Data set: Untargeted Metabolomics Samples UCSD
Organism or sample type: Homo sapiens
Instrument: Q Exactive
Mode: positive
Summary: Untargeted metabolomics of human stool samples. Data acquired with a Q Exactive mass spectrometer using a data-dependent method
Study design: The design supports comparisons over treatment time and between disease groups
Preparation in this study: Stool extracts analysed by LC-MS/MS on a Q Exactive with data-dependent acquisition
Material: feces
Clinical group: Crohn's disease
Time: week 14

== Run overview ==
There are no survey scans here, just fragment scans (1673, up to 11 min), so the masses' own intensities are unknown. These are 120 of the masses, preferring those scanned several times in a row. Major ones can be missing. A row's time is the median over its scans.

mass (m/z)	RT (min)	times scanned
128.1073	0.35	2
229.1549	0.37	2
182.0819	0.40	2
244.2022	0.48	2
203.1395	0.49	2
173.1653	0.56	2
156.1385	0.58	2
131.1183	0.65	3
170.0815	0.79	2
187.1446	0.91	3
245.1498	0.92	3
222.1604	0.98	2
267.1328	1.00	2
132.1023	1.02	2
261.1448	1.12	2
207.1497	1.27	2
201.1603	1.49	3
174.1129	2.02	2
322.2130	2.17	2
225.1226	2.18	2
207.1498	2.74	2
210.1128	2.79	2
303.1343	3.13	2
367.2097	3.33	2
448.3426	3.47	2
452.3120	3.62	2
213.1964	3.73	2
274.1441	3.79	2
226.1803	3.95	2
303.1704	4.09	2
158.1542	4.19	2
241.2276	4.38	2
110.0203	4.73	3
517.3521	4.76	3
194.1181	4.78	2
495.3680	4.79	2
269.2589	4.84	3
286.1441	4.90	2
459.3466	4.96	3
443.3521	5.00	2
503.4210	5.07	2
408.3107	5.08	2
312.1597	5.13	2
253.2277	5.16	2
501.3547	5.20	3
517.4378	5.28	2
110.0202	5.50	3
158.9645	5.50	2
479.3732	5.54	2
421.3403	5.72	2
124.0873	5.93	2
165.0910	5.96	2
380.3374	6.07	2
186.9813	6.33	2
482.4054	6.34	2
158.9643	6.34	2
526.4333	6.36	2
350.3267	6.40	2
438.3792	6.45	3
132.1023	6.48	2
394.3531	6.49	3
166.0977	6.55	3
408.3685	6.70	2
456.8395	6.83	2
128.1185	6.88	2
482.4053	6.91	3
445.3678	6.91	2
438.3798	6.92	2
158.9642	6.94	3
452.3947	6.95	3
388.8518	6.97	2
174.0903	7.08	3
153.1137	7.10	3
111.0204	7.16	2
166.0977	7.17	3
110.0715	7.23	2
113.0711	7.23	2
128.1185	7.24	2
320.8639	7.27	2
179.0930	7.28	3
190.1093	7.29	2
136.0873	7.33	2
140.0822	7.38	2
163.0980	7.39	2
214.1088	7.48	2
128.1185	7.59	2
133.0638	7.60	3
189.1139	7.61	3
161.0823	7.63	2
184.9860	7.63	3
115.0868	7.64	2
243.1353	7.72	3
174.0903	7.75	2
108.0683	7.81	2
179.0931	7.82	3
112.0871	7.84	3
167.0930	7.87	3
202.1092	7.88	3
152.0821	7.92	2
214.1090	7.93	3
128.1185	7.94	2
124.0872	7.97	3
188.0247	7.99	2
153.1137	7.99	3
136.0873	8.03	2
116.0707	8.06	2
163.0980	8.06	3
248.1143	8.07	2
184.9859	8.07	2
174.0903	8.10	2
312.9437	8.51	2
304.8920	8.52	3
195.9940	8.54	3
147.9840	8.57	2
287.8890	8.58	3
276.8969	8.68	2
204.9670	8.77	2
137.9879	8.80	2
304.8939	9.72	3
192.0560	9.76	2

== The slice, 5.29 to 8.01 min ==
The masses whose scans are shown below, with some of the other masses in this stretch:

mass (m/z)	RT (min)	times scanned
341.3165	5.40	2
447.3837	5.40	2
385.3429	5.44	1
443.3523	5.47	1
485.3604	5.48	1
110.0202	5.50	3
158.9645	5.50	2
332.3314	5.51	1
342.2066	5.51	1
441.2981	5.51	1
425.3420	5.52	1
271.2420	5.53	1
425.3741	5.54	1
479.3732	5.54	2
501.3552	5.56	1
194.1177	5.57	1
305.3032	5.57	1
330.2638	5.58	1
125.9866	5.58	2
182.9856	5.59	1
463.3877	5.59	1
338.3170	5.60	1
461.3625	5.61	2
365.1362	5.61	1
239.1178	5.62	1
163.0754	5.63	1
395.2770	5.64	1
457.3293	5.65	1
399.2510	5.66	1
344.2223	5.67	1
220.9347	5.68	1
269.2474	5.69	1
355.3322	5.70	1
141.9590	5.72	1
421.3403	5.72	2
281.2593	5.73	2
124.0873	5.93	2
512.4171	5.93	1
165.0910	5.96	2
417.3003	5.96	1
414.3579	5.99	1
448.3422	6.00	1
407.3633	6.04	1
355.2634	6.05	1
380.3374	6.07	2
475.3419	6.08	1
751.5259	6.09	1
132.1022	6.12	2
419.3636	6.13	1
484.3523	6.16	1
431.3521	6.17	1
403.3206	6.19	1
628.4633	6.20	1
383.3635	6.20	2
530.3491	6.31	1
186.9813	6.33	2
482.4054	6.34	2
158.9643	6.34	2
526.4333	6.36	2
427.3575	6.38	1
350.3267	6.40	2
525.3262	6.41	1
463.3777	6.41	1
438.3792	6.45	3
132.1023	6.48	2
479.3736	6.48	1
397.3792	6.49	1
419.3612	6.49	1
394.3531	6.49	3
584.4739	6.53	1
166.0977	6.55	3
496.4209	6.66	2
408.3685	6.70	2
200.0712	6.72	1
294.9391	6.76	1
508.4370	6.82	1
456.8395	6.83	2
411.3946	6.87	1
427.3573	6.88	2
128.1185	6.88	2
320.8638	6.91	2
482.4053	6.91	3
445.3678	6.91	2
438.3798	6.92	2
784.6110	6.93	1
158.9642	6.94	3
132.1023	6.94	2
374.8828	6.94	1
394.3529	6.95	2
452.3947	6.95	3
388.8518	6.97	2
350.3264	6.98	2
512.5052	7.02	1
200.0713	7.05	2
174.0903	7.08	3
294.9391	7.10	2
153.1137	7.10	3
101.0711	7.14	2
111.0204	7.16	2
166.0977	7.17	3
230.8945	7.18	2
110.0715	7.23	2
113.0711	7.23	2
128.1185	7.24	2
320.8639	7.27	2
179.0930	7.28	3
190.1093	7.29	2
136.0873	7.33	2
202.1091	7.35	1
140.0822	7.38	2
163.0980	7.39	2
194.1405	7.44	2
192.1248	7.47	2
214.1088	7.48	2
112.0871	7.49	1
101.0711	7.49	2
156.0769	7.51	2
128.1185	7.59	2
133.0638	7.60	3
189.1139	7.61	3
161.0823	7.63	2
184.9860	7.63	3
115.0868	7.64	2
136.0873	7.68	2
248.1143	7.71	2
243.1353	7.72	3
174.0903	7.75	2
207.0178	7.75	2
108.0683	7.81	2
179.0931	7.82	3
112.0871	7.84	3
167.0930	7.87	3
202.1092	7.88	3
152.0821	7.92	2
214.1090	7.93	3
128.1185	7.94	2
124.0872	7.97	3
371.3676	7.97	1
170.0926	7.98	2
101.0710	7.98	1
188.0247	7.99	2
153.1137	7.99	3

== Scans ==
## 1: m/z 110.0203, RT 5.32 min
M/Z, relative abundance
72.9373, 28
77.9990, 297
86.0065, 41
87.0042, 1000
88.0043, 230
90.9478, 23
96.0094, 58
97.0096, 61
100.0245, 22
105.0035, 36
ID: Likely inorganic or metal-containing ion.

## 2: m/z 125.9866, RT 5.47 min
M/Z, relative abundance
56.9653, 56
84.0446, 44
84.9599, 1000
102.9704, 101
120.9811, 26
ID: Reads as calcium adduct ion (CaC3H4NO2+).

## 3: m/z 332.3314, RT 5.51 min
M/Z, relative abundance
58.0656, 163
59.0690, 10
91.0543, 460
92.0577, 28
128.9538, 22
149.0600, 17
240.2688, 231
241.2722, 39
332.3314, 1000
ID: Benzyl-dimethyl-tetradecylammonium, CCCCCCCCCCCCCC[N+](C)(C)Cc1ccccc1 or a close isomer (C23H42N, [M]+). Class: Benzene and substituted derivatives.
Peak formulas, by exact mass: 58.0656 C3H8N+ | 91.0543 C7H7+ | 240.2688 C16H34N+ | 332.3314 C23H42N+ (precursor)

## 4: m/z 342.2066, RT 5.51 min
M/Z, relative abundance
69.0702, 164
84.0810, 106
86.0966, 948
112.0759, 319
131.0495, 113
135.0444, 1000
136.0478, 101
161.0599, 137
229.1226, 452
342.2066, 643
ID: [M+H]+, C21H27NO3, O=C(C=CCCCCC=Cc1ccc2c(c1)OCO2)N1CCCCC1, Pipernonaline [level 2]. Compound class: Organoheterocyclic compounds > Benzodioxoles.
Peak formulas, by exact mass: 69.0702 C5H9+ | 84.0810 C5H10N+ tetrahydropyridinium (piperidine type) | 86.0966 C5H12N+ (*N1CCCCC1) | 112.0759 C6H10NO+ (*C(=O)N1CCCCC1) | 131.0495 C9H7O+ | 135.0444 C8H7O2+ | 161.0599 C10H9O2+ (*CC=Cc1ccc2c(c1)OCO2) | 229.1226 C15H17O2+ (*C=CCCCCC=Cc1ccc2c(c1)OCO2) | 342.2066 C21H28NO3+ (precursor)

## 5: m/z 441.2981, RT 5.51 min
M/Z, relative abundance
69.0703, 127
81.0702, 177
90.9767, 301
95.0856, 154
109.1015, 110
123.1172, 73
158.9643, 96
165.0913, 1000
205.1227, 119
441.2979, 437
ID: Tentative composition C26H42NaO4+.
Peak formulas, by exact mass: 69.0703 C5H9+ | 81.0702 C6H9+ | 95.0856 C7H11+ | 109.1015 C8H13+ | 123.1172 C9H15+ | 165.0913 C10H13O2+ | 205.1227 C13H17O2+ | 441.2979 C26H42NaO4+ (precursor)
Ranked candidates for C26H42O4 [M+Na]+: 0.29 11'-Carboxy-alpha-chromanol, Cc1c(C)c2c(c(C)c1O)CCC(C)(CCCC(C)CCCC(C)CCC(=O)O)O2 | 0.11 Cc1c(C)c2c(c(C)c1OCOCO)CCC(C)(C=CCC(C)CCCC(C)C)O2 | 0.60 other

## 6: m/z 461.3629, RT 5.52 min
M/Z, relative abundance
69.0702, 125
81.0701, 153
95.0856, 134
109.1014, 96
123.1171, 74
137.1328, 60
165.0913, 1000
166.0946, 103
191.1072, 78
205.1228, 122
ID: Likely formula C29H48O4 ([M+H]+, ion C29H49O4+). Class: Prenol lipids.
Peak formulas, by exact mass: 69.0702 C5H9+ | 81.0701 C6H9+ | 95.0856 C7H11+ | 109.1014 C8H13+ | 123.1171 C9H15+ | 137.1328 C10H17+ | 165.0913 C10H13O2+ | 191.1072 C12H15O2+ | 205.1228 C13H17O2+
Ranked candidates for C29H48O4 [M+H]+: 0.29 13'-carboxy-alpha-tocopherol, Cc1c(C)c2c(c(C)c1O)CCC(C)(CCCC(C)CCCC(C)CCCC(C)C(=O)O)O2 | 0.71 other

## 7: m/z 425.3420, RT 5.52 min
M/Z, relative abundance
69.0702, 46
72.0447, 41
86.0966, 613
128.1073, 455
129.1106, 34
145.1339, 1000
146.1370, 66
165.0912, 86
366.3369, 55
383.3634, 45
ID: Low-mass fragments fit 145.1339 C7H17N2O+, 128.1073 C7H14NO+, 86.0966 C5H12N+. Often a marker: 86.0966 (leucine or isoleucine immonium); isomers are possible.

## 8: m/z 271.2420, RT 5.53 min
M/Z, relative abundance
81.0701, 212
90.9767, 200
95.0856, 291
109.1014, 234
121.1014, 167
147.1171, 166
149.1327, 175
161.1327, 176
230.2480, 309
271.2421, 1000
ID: The ion is C20H31+.
Peak formulas, by exact mass: 81.0701 C6H9+ | 95.0856 C7H11+ | 109.1014 C8H13+ | 121.1014 C9H13+ | 147.1171 C11H15+ | 149.1327 C11H17+ | 161.1327 C12H17+ | 271.2421 C20H31+ (precursor)

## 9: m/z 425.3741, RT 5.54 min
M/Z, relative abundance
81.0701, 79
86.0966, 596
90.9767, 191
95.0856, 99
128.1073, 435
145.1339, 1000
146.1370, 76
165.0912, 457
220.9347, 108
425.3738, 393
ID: Likely formula C25H48N2O3 ([M+H]+, ion C25H49N2O3+).
Peak formulas, by exact mass: 81.0701 C6H9+ | 86.0966 C5H12N+ | 95.0856 C7H11+ | 128.1073 C7H14NO+ | 145.1339 C7H17N2O+ | 165.0912 C10H13O2+ | 425.3738 C25H49N2O3+ (precursor)

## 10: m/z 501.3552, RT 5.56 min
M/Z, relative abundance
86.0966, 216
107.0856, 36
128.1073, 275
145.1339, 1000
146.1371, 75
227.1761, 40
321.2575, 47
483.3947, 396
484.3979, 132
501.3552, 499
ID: Low-mass fragments fit 145.1339 C7H17N2O+, 128.1073 C7H14NO+, 86.0966 C5H12N+. Often a marker: 86.0966 (leucine or isoleucine immonium); isomers are possible.

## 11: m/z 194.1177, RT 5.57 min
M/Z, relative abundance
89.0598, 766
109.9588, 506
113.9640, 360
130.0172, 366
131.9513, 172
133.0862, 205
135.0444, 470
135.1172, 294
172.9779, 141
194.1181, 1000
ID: Tentative composition C11H16NO2+.

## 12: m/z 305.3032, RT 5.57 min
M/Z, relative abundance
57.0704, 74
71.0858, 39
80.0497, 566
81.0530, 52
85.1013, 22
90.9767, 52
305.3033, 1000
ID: [M]+ of C21H38N; probably Cetylpyridinium, CCCCCCCCCCCCCCCC[n+]1ccccc1 or a near isomer. Class: Pyridines and derivatives. The selected precursor is its M+1 isotope peak.

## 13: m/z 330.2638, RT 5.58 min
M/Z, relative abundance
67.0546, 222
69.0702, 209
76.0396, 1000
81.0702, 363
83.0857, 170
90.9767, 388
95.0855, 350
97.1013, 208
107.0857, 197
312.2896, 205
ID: [M+H]+ of C18H35NO4; a weak lead is 3-hydroxyhexadecanoyl glycine, CCCCCCCCCCCCCC(O)CC(=O)NCC(=O)O or something close to it. Class: Carboxylic acids and derivatives.
Peak formulas, by exact mass: 67.0546 C5H7+ | 69.0702 C5H9+ | 76.0396 C2H6NO2+ | 81.0702 C6H9+ | 83.0857 C6H11+ | 95.0855 C7H11+ | 97.1013 C7H13+ | 107.0857 C8H11+

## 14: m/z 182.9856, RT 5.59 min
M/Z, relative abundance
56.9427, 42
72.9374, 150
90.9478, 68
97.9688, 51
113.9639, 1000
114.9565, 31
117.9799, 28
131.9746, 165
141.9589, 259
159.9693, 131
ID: Likely inorganic or metal-containing ion.

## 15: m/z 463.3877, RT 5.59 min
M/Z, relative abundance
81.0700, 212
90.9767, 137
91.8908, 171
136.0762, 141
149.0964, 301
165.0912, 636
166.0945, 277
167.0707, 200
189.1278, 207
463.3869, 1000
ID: Likely formula C26H52N2O3 ([M+Na]+, ion C26H52N2NaO3+). Another ion of the same compound would help confirm this.
Peak formulas, by exact mass: 81.0700 C6H9+ | 136.0762 C8H10NO+ | 149.0964 C10H13O+ | 165.0912 C10H13O2+ | 167.0707 C9H11O3+ | 189.1278 C13H17O+ | 463.3869 C26H52N2NaO3+ (precursor)

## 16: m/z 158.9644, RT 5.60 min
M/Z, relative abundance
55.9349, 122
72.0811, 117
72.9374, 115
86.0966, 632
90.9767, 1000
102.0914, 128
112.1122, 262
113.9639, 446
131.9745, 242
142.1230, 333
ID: Likely salt cluster ion.

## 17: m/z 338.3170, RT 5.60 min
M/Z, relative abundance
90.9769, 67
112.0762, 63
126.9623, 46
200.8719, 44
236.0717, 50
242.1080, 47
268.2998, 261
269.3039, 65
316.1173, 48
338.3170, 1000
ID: Low-mass fragments fit 112.0762 C6H10NO+. Formula candidates: C20H40N3O+, score 0.15.

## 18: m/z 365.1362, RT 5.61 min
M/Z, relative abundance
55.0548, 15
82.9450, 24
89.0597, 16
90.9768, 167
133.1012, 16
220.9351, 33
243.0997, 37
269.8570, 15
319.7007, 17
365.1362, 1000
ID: Tentative composition C20H22NaO5+. A better scan would help confirm this.

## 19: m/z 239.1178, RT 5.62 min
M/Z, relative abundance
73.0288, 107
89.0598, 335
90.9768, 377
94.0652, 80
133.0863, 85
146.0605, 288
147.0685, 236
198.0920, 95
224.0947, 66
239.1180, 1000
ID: Tentative composition C15H15N2O+. This spectrum alone may not be enough to confirm it.

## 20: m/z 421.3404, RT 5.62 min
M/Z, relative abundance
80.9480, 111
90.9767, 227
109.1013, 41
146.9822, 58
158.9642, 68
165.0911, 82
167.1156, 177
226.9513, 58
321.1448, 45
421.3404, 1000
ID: The ion is C23H46N2NaO3+. Another ion of the same compound would help confirm this.

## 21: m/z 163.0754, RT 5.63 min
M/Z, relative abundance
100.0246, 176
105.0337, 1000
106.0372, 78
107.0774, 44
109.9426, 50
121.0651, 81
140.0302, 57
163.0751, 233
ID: The ion is C10H11O2+.
Peak formulas, by exact mass: 105.0337 C7H5O+ | 121.0651 C8H9O+ | 163.0751 C10H11O2+ (precursor)
Ranked candidates for C10H10O2 [M+H]+: 0.41 Benzoylacetone, CC(=O)CC(=O)c1ccccc1 | 0.10 Allyl benzoate, C=CCOC(=O)c1ccccc1 | 0.49 other

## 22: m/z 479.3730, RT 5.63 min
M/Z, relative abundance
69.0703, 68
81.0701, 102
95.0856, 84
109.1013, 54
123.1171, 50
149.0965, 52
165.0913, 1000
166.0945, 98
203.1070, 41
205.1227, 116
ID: [M+H]+ of C29H50O5; a weak lead is Cc1c(C)c2c(c(C)c1O)CCC(C)(CCCC(C)CCCC(C)(O)CCC(O)C(C)(C)O)O2 or something close to it. Class: Prenol lipids.
Peak formulas, by exact mass: 69.0703 C5H9+ | 81.0701 C6H9+ | 95.0856 C7H11+ | 109.1013 C8H13+ | 123.1171 C9H15+ | 149.0965 C10H13O+ | 165.0913 C10H13O2+ | 203.1070 C13H15O2+ | 205.1227 C13H17O2+
Ranked candidates for C29H50O5 [M+H]+: 0.12 Cc1c(C)c2c(c(C)c1O)CCC(C)(CCCC(C)CCCC(C)(O)CCC(O)C(C)(C)O)O2 | 0.06 CCC(O)C(O)CCC(C)(O)CCCC(C)CCCC1(C)CCc2c(C)c(O)c(C)c(C)c2O1 | 0.04 Cc1c(C)c2c(c(C)c1O)CCC(C)(CCCC(CO)CCCC(CO)CCCC(C)CO)O2 | 0.78 other

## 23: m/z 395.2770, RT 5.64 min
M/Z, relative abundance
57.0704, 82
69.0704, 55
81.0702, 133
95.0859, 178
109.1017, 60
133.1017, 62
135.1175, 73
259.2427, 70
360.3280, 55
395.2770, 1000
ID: Tentative composition C21H40NaO5+. Another ion of the same compound would help confirm this.
Peak formulas, by exact mass: 57.0704 C4H9+ | 69.0704 C5H9+ | 81.0702 C6H9+ | 95.0859 C7H11+ | 109.1017 C8H13+ | 133.1017 C10H13+ | 135.1175 C10H15+ | 259.2427 C19H31+ | 395.2770 C21H40NaO5+ (precursor)

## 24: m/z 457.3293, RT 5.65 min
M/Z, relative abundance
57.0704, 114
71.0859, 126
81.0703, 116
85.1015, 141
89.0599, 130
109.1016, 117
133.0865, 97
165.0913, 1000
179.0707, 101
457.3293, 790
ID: Tentative composition C27H46NaO4+.
Peak formulas, by exact mass: 57.0704 C4H9+ | 71.0859 C5H11+ | 81.0703 C6H9+ | 85.1015 C6H13+ | 109.1016 C8H13+ | 165.0913 C10H13O2+ | 179.0707 C10H11O3+ | 457.3293 C27H46NaO4+ (precursor)
Ranked candidates for C27H46O4 [M+Na]+: 0.14 Cc1c(C)c2c(c(C)c1O)CCC(C)(CCCC(C)CCCC(C)(O)CCC(C)O)O2 (in silico) | 0.07 Cc1cc(O)cc2c1OC(C)(CCCC(C)CCCC(C)CCCC(CO)CO)CC2 | 0.79 other

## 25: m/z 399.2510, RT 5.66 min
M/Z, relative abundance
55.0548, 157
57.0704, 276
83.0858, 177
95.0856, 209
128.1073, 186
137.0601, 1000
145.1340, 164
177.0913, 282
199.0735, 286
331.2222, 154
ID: Tentative composition C23H36NaO4+.
Peak formulas, by exact mass: 55.0548 C4H7+ | 57.0704 C4H9+ | 83.0858 C6H11+ | 95.0856 C7H11+ | 137.0601 C8H9O2+ | 177.0913 C11H13O2+ | 199.0735 C11H12NaO2+

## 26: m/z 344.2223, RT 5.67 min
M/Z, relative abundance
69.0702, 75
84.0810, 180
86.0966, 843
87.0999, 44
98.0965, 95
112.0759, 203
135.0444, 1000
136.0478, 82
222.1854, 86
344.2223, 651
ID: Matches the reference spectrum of Piperolein B. Formula C21H29NO3, ion [M+H]+, structure O=C(CCCCCCC=Cc1ccc2c(c1)OCO2)N1CCCCC1. Class: Organoheterocyclic compounds / Benzodioxoles.
Peak formulas, by exact mass: 69.0702 C5H9+ | 84.0810 C5H10N+ tetrahydropyridinium (piperidine type) | 86.0966 C5H12N+ (*N1CCCCC1) | 98.0965 C6H12N+ | 112.0759 C6H10NO+ (*C(=O)N1CCCCC1) | 135.0444 C8H7O2+ | 222.1854 C14H24NO+ (*C=CCCCCCCC(=O)N1CCCCC1) | 344.2223 C21H30NO3+ (precursor)

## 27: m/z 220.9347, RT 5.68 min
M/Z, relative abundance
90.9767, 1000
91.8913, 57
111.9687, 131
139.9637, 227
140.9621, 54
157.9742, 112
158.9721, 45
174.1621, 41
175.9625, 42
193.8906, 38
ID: Likely inorganic or metal-containing ion.

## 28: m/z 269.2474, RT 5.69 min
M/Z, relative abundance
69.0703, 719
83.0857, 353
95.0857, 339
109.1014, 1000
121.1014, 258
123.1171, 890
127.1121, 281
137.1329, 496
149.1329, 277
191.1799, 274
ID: Likely formula C17H32O2 ([M+H]+, ion C17H33O2+).
Peak formulas, by exact mass: 69.0703 C5H9+ | 83.0857 C6H11+ | 95.0857 C7H11+ | 109.1014 C8H13+ | 121.1014 C9H13+ | 123.1171 C9H15+ | 127.1121 C8H15O+ | 137.1329 C10H17+ | 191.1799 C14H23+
Ranked candidates for C17H32O2 [M+H]+: 0.16 CC(O)CC1C(C)(O)CCC2C(C)(C)CCCC21C | 0.84 other

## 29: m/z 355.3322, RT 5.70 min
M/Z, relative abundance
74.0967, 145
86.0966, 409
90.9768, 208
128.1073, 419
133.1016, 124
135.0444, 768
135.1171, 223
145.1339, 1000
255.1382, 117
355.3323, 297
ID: Likely formula C21H42N2O2 ([M+H]+, ion C21H43N2O2+).
Peak formulas, by exact mass: 74.0967 C4H12N+ | 86.0966 C5H12N+ | 128.1073 C7H14NO+ | 133.1016 C10H13+ | 135.1171 C10H15+ | 145.1339 C7H17N2O+ | 355.3323 C21H43N2O2+ (precursor)
Ranked candidates for C21H42N2O2 [M+H]+: 0.15 CCCCCCCCCCCCCC(=O)NCCCCCNC(C)=O (in silico) | 0.85 other

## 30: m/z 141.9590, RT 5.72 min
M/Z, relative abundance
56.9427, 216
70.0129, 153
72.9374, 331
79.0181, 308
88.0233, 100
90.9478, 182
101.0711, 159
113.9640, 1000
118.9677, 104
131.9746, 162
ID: Likely inorganic or metal-containing ion.

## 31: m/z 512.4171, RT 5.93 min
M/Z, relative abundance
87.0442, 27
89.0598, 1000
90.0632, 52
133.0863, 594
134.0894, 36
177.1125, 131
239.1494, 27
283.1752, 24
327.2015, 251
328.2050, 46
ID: Likely formula C26H54O8 ([M+NH4]+, ion C26H58NO8+). Class: Organooxygen compounds.
Peak formulas, by exact mass: 89.0598 C4H9O2+ | 133.0863 C6H13O3+ | 177.1125 C8H17O4+ | 327.2015 C14H31O8+

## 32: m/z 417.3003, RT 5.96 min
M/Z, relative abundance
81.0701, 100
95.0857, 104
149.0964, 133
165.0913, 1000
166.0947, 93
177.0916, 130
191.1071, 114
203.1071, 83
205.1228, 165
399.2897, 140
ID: The ion is C26H41O4+. Class: Prenol lipids.
Peak formulas, by exact mass: 81.0701 C6H9+ | 95.0857 C7H11+ | 149.0964 C10H13O+ | 165.0913 C10H13O2+ | 177.0916 C11H13O2+ | 191.1071 C12H15O2+ | 203.1071 C13H15O2+ | 205.1228 C13H17O2+ | 399.2897 C26H39O3+

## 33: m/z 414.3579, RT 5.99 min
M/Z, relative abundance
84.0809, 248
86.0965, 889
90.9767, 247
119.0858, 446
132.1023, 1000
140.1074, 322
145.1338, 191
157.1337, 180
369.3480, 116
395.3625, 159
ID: The ion is C24H48NO4+. Class: Carboxylic acids and derivatives.
Peak formulas, by exact mass: 84.0809 C5H10N+ | 86.0965 C5H12N+ | 119.0858 C9H11+ | 132.1023 C6H14NO2+ | 140.1074 C8H14NO+

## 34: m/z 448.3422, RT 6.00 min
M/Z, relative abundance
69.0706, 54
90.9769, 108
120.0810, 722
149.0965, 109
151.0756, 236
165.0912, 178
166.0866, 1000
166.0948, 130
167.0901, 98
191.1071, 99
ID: The ion is C27H46NO4+. Class: Carboxylic acids and derivatives.
Peak formulas, by exact mass: 69.0706 C5H9+ | 120.0810 C8H10N+ | 149.0965 C10H13O+ | 151.0756 C9H11O2+ | 165.0912 C10H13O2+ | 166.0866 C9H12NO2+ | 191.1071 C12H15O2+

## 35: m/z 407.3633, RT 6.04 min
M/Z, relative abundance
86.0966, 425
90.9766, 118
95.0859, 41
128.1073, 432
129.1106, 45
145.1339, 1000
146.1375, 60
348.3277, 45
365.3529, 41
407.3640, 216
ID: Likely formula C25H46N2O2 ([M+H]+, ion C25H47N2O2+). Class: Carboximidic acids and derivatives.
Peak formulas, by exact mass: 86.0966 C5H12N+ | 95.0859 C7H11+ | 128.1073 C7H14NO+ | 145.1339 C7H17N2O+ | 348.3277 C23H42NO+ | 365.3529 C23H45N2O+ | 407.3640 C25H47N2O2+ (precursor)

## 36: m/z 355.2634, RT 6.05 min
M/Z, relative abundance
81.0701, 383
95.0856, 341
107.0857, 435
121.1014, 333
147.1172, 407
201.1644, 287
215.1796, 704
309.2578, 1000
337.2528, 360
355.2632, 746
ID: The ion is C24H35O2+. Class: Steroids and steroid derivatives.
Peak formulas, by exact mass: 81.0701 C6H9+ | 95.0856 C7H11+ | 107.0857 C8H11+ | 121.1014 C9H13+ | 147.1172 C11H15+ | 201.1644 C15H21+ | 215.1796 C16H23+ | 309.2578 C23H33+ | 337.2528 C24H33O+ | 355.2632 C24H35O2+ (precursor)

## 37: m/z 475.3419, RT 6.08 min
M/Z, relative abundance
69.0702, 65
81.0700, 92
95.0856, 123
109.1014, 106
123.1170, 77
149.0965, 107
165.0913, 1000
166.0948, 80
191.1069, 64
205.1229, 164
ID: The ion is C29H47O5+. Class: Prenol lipids.
Peak formulas, by exact mass: 69.0702 C5H9+ | 81.0700 C6H9+ | 95.0856 C7H11+ | 109.1014 C8H13+ | 123.1170 C9H15+ | 149.0965 C10H13O+ | 165.0913 C10H13O2+ | 191.1069 C12H15O2+ | 205.1229 C13H17O2+

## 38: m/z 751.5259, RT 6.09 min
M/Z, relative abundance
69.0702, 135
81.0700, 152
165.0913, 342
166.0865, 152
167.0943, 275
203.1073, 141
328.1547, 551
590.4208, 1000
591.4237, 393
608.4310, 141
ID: Low-mass fragments fit 81.0700 C6H9+, 69.0702 C5H9+. Formula candidates: C38H76N2O10P+, score 0.22.

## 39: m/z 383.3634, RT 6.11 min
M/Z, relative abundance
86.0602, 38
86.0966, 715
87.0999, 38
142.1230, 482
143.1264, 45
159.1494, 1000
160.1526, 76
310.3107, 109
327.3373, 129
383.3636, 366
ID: Likely formula C23H46N2O2 ([M+H]+, ion C23H47N2O2+).
Peak formulas, by exact mass: 86.0966 C5H12N+ | 142.1230 C8H16NO+ | 159.1494 C8H19N2O+ | 310.3107 C20H40NO+ | 327.3373 C20H43N2O+ | 383.3636 C23H47N2O2+ (precursor)
Ranked candidates for C23H46N2O2 [M+H]+: 0.14 CCCCCCCCCCCCCCC(=O)NCCCCCNC(=O)CC (in silico) | 0.86 other

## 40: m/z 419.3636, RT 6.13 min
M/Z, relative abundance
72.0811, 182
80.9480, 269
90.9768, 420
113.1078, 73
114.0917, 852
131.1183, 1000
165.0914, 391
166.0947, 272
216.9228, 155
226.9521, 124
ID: Likely formula C26H46N2O2 ([M+H]+, ion C26H47N2O2+).
Peak formulas, by exact mass: 72.0811 C4H10N+ | 113.1078 C6H13N2+ | 114.0917 C6H12NO+ | 131.1183 C6H15N2O+ | 165.0914 C10H13O2+

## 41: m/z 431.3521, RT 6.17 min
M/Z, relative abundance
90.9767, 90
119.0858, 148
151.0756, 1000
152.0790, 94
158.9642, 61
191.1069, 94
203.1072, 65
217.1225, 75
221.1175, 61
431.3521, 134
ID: The ion is C28H47O3+. Class: Prenol lipids.
Peak formulas, by exact mass: 119.0858 C9H11+ | 151.0756 C9H11O2+ | 191.1069 C12H15O2+ | 203.1072 C13H15O2+ | 217.1225 C14H17O2+ | 221.1175 C13H17O3+ | 431.3521 C28H47O3+ (precursor)

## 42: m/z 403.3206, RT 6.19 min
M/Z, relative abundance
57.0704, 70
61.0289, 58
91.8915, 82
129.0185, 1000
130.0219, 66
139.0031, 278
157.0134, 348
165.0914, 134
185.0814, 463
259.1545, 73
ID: The ion is C26H43O3+. A better scan would help confirm this. Some main peaks are unassigned, so the spectrum may be mixed.

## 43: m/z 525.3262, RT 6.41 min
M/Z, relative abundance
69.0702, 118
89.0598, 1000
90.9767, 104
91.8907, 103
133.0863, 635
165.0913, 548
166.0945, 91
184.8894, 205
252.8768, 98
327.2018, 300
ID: Low-mass fragments fit 133.0863 C6H13O3+, 89.0598 C4H9O2+, 69.0702 C5H9+. Often a marker: 133.0863 (polyethylene glycol unit), 89.0598 (polyethylene glycol unit); isomers are possible. Formula candidates: C25H49O11+, score 0.10.

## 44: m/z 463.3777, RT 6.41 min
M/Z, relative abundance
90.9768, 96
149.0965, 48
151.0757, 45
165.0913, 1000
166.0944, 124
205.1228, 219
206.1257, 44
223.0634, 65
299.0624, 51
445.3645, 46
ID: Likely formula C29H50O4 ([M+H]+, ion C29H51O4+). Class: Prenol lipids.
Peak formulas, by exact mass: 149.0965 C10H13O+ | 151.0757 C9H11O2+ | 165.0913 C10H13O2+ | 205.1228 C13H17O2+

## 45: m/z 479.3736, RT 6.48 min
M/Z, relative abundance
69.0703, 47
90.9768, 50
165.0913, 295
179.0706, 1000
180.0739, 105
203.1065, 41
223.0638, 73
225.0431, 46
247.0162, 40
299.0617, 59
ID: Tentative composition C29H51O5+.
Peak formulas, by exact mass: 69.0703 C5H9+ | 165.0913 C10H13O2+ | 179.0706 C10H11O3+ | 203.1065 C13H15O2+

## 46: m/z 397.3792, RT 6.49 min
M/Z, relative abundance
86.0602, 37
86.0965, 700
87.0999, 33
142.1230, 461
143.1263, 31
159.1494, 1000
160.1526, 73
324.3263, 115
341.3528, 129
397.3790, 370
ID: Likely formula C24H48N2O2 ([M+H]+, ion C24H49N2O2+).
Peak formulas, by exact mass: 86.0965 C5H12N+ | 142.1230 C8H16NO+ | 159.1494 C8H19N2O+ | 324.3263 C21H42NO+ | 341.3528 C21H45N2O+ | 397.3790 C24H49N2O2+ (precursor)
Ranked candidates for C24H48N2O2 [M+H]+: 0.13 CCCCCCCCCCCCCCCC(=O)NCCCCCNC(=O)CC (in silico) | 0.87 other

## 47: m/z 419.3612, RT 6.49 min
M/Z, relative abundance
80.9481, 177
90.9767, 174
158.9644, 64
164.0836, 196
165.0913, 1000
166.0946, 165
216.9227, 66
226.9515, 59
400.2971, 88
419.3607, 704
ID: Elutes with scan 46, and together they fit one molecule, C24H48N2O2, as [M+H]+ there and [M+Na]+ here. So this ion is probably C24H48N2NaO2+.
Peak formulas, by exact mass: 165.0913 C10H13O2+ | 419.3607 C24H48N2NaO2+ (precursor)

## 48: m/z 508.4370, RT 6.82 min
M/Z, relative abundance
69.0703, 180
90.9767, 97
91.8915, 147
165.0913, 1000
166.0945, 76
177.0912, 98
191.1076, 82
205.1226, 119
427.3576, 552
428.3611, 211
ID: Tentative composition C31H58NO4+. This spectrum alone may not be enough to confirm it.
Peak formulas, by exact mass: 69.0703 C5H9+ | 165.0913 C10H13O2+ | 177.0912 C11H13O2+ | 191.1076 C12H15O2+ | 205.1226 C13H17O2+ | 427.3576 C29H47O2+

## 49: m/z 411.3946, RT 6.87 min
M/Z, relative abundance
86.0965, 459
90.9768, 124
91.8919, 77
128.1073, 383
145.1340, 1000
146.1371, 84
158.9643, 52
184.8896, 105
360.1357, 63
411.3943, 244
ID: Low-mass fragments fit 145.1340 C7H17N2O+, 128.1073 C7H14NO+, 86.0965 C5H12N+. Often a marker: 86.0965 (leucine or isoleucine immonium); isomers are possible. Formula candidates: C25H51N2O2+, score 0.39.

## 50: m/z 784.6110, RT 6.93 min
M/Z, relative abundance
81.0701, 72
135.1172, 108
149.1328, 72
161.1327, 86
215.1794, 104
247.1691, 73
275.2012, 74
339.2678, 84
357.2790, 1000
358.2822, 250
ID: Tentative composition C48H82NO7+.
Peak formulas, by exact mass: 81.0701 C6H9+ | 135.1172 C10H15+ | 149.1328 C11H17+ | 161.1327 C12H17+ | 215.1794 C16H23+ | 247.1691 C16H23O2+ | 275.2012 C18H27O2+ | 339.2678 C24H35O+ | 357.2790 C24H37O2+
Ranked candidates for C48H78O7 [M+NH4]+: 0.15 CC(CCC(=O)O)C1CCC2C3C(O)CC4CC(OC(=O)CCC(C)C5CCC6C7CCC8CC(O)CCC8(C)C7CC(O)C56C)CCC4(C)C3CCC12C | 0.12 CC(CCC(=O)OC1CCC2(C)C(C1)CC(O)C1C2CCC2(C)C(C(C)CCC(=O)O)CCC12)C1CCC2C3C(O)CC4CC(O)CCC4(C)C3CCC12C | 0.03 CC(CCC(=O)OC(=O)CCC(C)C1CCC2C3C(O)CC4CC(O)CCC4(C)C3CCC12C)C1CCC2C3C(O)CC4CC(O)CCC4(C)C3CCC12C | 0.70 other

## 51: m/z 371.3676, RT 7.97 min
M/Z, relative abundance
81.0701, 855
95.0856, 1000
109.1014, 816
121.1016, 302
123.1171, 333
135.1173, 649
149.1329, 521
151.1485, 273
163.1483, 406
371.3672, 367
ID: The ion is C27H47+. Class: Steroids and steroid derivatives.
Peak formulas, by exact mass: 81.0701 C6H9+ | 95.0856 C7H11+ | 109.1014 C8H13+ | 121.1016 C9H13+ | 123.1171 C9H15+ | 135.1173 C10H15+ | 149.1329 C11H17+ | 151.1485 C11H19+ | 163.1483 C12H19+ | 371.3672 C27H47+ (precursor)

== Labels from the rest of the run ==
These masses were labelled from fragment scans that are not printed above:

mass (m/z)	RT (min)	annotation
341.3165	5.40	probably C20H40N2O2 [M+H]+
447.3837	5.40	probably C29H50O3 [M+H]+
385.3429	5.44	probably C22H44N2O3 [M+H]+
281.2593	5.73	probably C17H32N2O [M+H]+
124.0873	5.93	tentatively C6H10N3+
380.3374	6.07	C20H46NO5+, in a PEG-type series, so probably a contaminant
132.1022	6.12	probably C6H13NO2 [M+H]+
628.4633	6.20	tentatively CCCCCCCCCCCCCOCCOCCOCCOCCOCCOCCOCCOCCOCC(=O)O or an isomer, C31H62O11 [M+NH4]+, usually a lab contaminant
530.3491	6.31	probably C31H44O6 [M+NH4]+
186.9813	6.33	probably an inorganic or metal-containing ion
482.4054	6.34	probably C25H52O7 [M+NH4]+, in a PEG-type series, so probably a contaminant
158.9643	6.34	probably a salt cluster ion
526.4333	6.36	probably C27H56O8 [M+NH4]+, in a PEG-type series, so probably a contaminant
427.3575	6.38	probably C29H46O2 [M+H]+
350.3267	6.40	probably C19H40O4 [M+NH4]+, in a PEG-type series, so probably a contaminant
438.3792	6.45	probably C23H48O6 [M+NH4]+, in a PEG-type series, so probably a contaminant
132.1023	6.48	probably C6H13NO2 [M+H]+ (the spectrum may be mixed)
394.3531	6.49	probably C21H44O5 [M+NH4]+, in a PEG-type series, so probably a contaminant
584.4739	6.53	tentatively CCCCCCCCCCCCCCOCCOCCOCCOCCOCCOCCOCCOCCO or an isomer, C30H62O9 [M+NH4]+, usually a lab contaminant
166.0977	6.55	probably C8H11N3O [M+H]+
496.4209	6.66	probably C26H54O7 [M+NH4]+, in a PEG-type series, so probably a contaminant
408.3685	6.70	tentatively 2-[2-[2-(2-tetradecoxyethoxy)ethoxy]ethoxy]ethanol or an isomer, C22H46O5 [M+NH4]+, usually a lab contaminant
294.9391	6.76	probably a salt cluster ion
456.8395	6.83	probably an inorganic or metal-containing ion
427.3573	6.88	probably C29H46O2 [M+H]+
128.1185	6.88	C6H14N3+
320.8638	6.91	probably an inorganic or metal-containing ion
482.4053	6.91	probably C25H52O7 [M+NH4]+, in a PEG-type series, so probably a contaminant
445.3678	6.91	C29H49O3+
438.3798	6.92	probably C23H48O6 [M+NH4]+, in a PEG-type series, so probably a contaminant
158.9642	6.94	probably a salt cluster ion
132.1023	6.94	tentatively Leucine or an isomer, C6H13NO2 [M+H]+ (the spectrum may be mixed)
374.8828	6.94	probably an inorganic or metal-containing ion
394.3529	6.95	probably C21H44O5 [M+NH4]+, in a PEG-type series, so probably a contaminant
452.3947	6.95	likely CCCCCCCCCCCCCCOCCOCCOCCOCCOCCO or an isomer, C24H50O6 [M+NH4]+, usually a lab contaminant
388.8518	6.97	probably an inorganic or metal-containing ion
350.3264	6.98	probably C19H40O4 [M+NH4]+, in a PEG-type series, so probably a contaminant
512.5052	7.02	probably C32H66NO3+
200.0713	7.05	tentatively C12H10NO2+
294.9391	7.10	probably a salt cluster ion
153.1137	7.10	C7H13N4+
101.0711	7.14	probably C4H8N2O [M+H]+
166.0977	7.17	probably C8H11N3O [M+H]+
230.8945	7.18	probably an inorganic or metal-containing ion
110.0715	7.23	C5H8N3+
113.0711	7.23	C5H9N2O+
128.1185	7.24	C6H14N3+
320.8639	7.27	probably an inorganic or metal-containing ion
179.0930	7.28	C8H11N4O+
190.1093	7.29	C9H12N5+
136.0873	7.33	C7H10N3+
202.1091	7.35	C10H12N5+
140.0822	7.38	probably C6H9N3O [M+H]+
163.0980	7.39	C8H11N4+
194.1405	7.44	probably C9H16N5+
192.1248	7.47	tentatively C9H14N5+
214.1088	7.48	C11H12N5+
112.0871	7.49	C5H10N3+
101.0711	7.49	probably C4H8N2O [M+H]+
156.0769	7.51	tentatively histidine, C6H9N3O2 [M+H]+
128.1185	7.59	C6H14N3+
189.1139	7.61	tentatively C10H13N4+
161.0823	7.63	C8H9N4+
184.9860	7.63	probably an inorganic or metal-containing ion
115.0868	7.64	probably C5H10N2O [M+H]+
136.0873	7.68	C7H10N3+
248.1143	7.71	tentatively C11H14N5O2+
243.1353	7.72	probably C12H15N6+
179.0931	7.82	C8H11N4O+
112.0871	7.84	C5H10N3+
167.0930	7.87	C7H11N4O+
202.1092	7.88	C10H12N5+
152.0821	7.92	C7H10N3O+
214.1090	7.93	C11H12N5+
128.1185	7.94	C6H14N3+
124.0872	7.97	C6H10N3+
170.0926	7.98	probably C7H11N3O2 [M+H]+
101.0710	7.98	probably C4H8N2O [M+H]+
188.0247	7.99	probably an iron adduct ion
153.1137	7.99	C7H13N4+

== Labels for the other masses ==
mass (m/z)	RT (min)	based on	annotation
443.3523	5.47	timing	probably [M+H-2H2O]+ of the molecule that gives 479.3732 (C29H50O5)
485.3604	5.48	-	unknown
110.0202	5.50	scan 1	probably an inorganic or metal-containing ion
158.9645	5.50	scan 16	probably a salt cluster ion
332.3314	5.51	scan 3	Benzyl-dimethyl-tetradecylammonium or an isomer, C23H42N [M]+, usually a lab contaminant
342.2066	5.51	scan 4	putatively Pipernonaline, C21H27NO3 [M+H]+
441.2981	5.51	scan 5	tentatively C26H42NaO4+
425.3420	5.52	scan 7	unknown
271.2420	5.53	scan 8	C20H31+
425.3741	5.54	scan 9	probably C25H48N2O3 [M+H]+
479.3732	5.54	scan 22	tentatively Cc1c(C)c2c(c(C)c1O)CCC(C)(CCCC(C)CCCC(C)(O)CCC(O)C(C)(C)O)O2 or an isomer, C29H50O5 [M+H]+
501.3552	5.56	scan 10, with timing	probably [M+Na]+ of the molecule that gives 479.3732 (C29H50O5)
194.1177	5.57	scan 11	tentatively C11H16NO2+
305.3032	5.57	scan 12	perhaps an isotope peak of C21H38N+
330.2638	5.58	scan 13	tentatively 3-hydroxyhexadecanoyl glycine or an isomer, C18H35NO4 [M+H]+
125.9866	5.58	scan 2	probably a calcium adduct ion
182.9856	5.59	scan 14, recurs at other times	probably an inorganic or metal-containing ion (perhaps background, or a peak's tail)
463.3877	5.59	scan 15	probably C26H52N2O3 [M+Na]+
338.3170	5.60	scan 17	unknown
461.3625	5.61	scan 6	probably C29H48O4 [M+H]+
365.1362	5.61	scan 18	tentatively C20H22NaO5+
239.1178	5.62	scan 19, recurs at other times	tentatively C15H15N2O+ (perhaps background, or a peak's tail)
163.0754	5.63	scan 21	C10H11O2+
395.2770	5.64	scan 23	tentatively C21H40NaO5+
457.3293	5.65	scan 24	tentatively C27H46NaO4+
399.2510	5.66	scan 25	tentatively C23H36NaO4+
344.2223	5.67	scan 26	putatively Piperolein B, C21H29NO3 [M+H]+
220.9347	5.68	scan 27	probably an inorganic or metal-containing ion
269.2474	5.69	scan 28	probably C17H32O2 [M+H]+
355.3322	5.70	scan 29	probably C21H42N2O2 [M+H]+
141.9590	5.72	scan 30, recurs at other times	probably an inorganic or metal-containing ion (perhaps background, or a peak's tail)
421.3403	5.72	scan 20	probably C23H46N2NaO3+
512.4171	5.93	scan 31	probably C26H54O8 [M+NH4]+, in a PEG-type series, so probably a contaminant
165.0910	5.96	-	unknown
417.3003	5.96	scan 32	C26H41O4+
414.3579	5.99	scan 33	C24H48NO4+
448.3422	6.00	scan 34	C27H46NO4+
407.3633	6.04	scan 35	probably C25H46N2O2 [M+H]+
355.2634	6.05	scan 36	C24H35O2+
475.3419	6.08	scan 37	C29H47O5+
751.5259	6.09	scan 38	unknown
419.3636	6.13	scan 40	probably C26H46N2O2 [M+H]+
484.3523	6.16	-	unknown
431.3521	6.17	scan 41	C28H47O3+
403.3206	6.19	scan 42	probably C26H43O3+ (the spectrum may be mixed)
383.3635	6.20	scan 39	probably C23H46N2O2 [M+H]+
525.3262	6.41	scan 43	unknown
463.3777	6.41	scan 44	probably C29H50O4 [M+H]+
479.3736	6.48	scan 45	tentatively C29H51O5+
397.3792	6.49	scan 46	probably C24H48N2O2 [M+H]+
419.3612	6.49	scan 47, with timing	probably [M+Na]+ of the molecule that gives 397.3792 (C24H48N2O2)
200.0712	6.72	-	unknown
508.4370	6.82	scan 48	tentatively C31H58NO4+
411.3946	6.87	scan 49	unknown
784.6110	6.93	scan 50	tentatively C48H82NO7+
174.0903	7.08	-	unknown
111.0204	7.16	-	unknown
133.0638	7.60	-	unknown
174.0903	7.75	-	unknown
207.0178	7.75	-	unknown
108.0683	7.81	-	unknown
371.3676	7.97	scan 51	C27H47+

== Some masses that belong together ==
- At 5.54 min, 3 masses probably come from one molecule, tentatively Cc1c(C)c2c(c(C)c1O)CCC(C)(CCCC(C)CCCC(C)(O)CCC(O)C(C)(C)O)O2 or an isomer (C29H50O5): 479.3732 [M+H]+, 501.3552 [M+Na]+ and 443.3523 [M+H-2H2O]+.
- At 6.49 min, 2 masses probably come from one molecule, C24H48N2O2: 397.3792 [M+H]+ and 419.3612 [M+Na]+.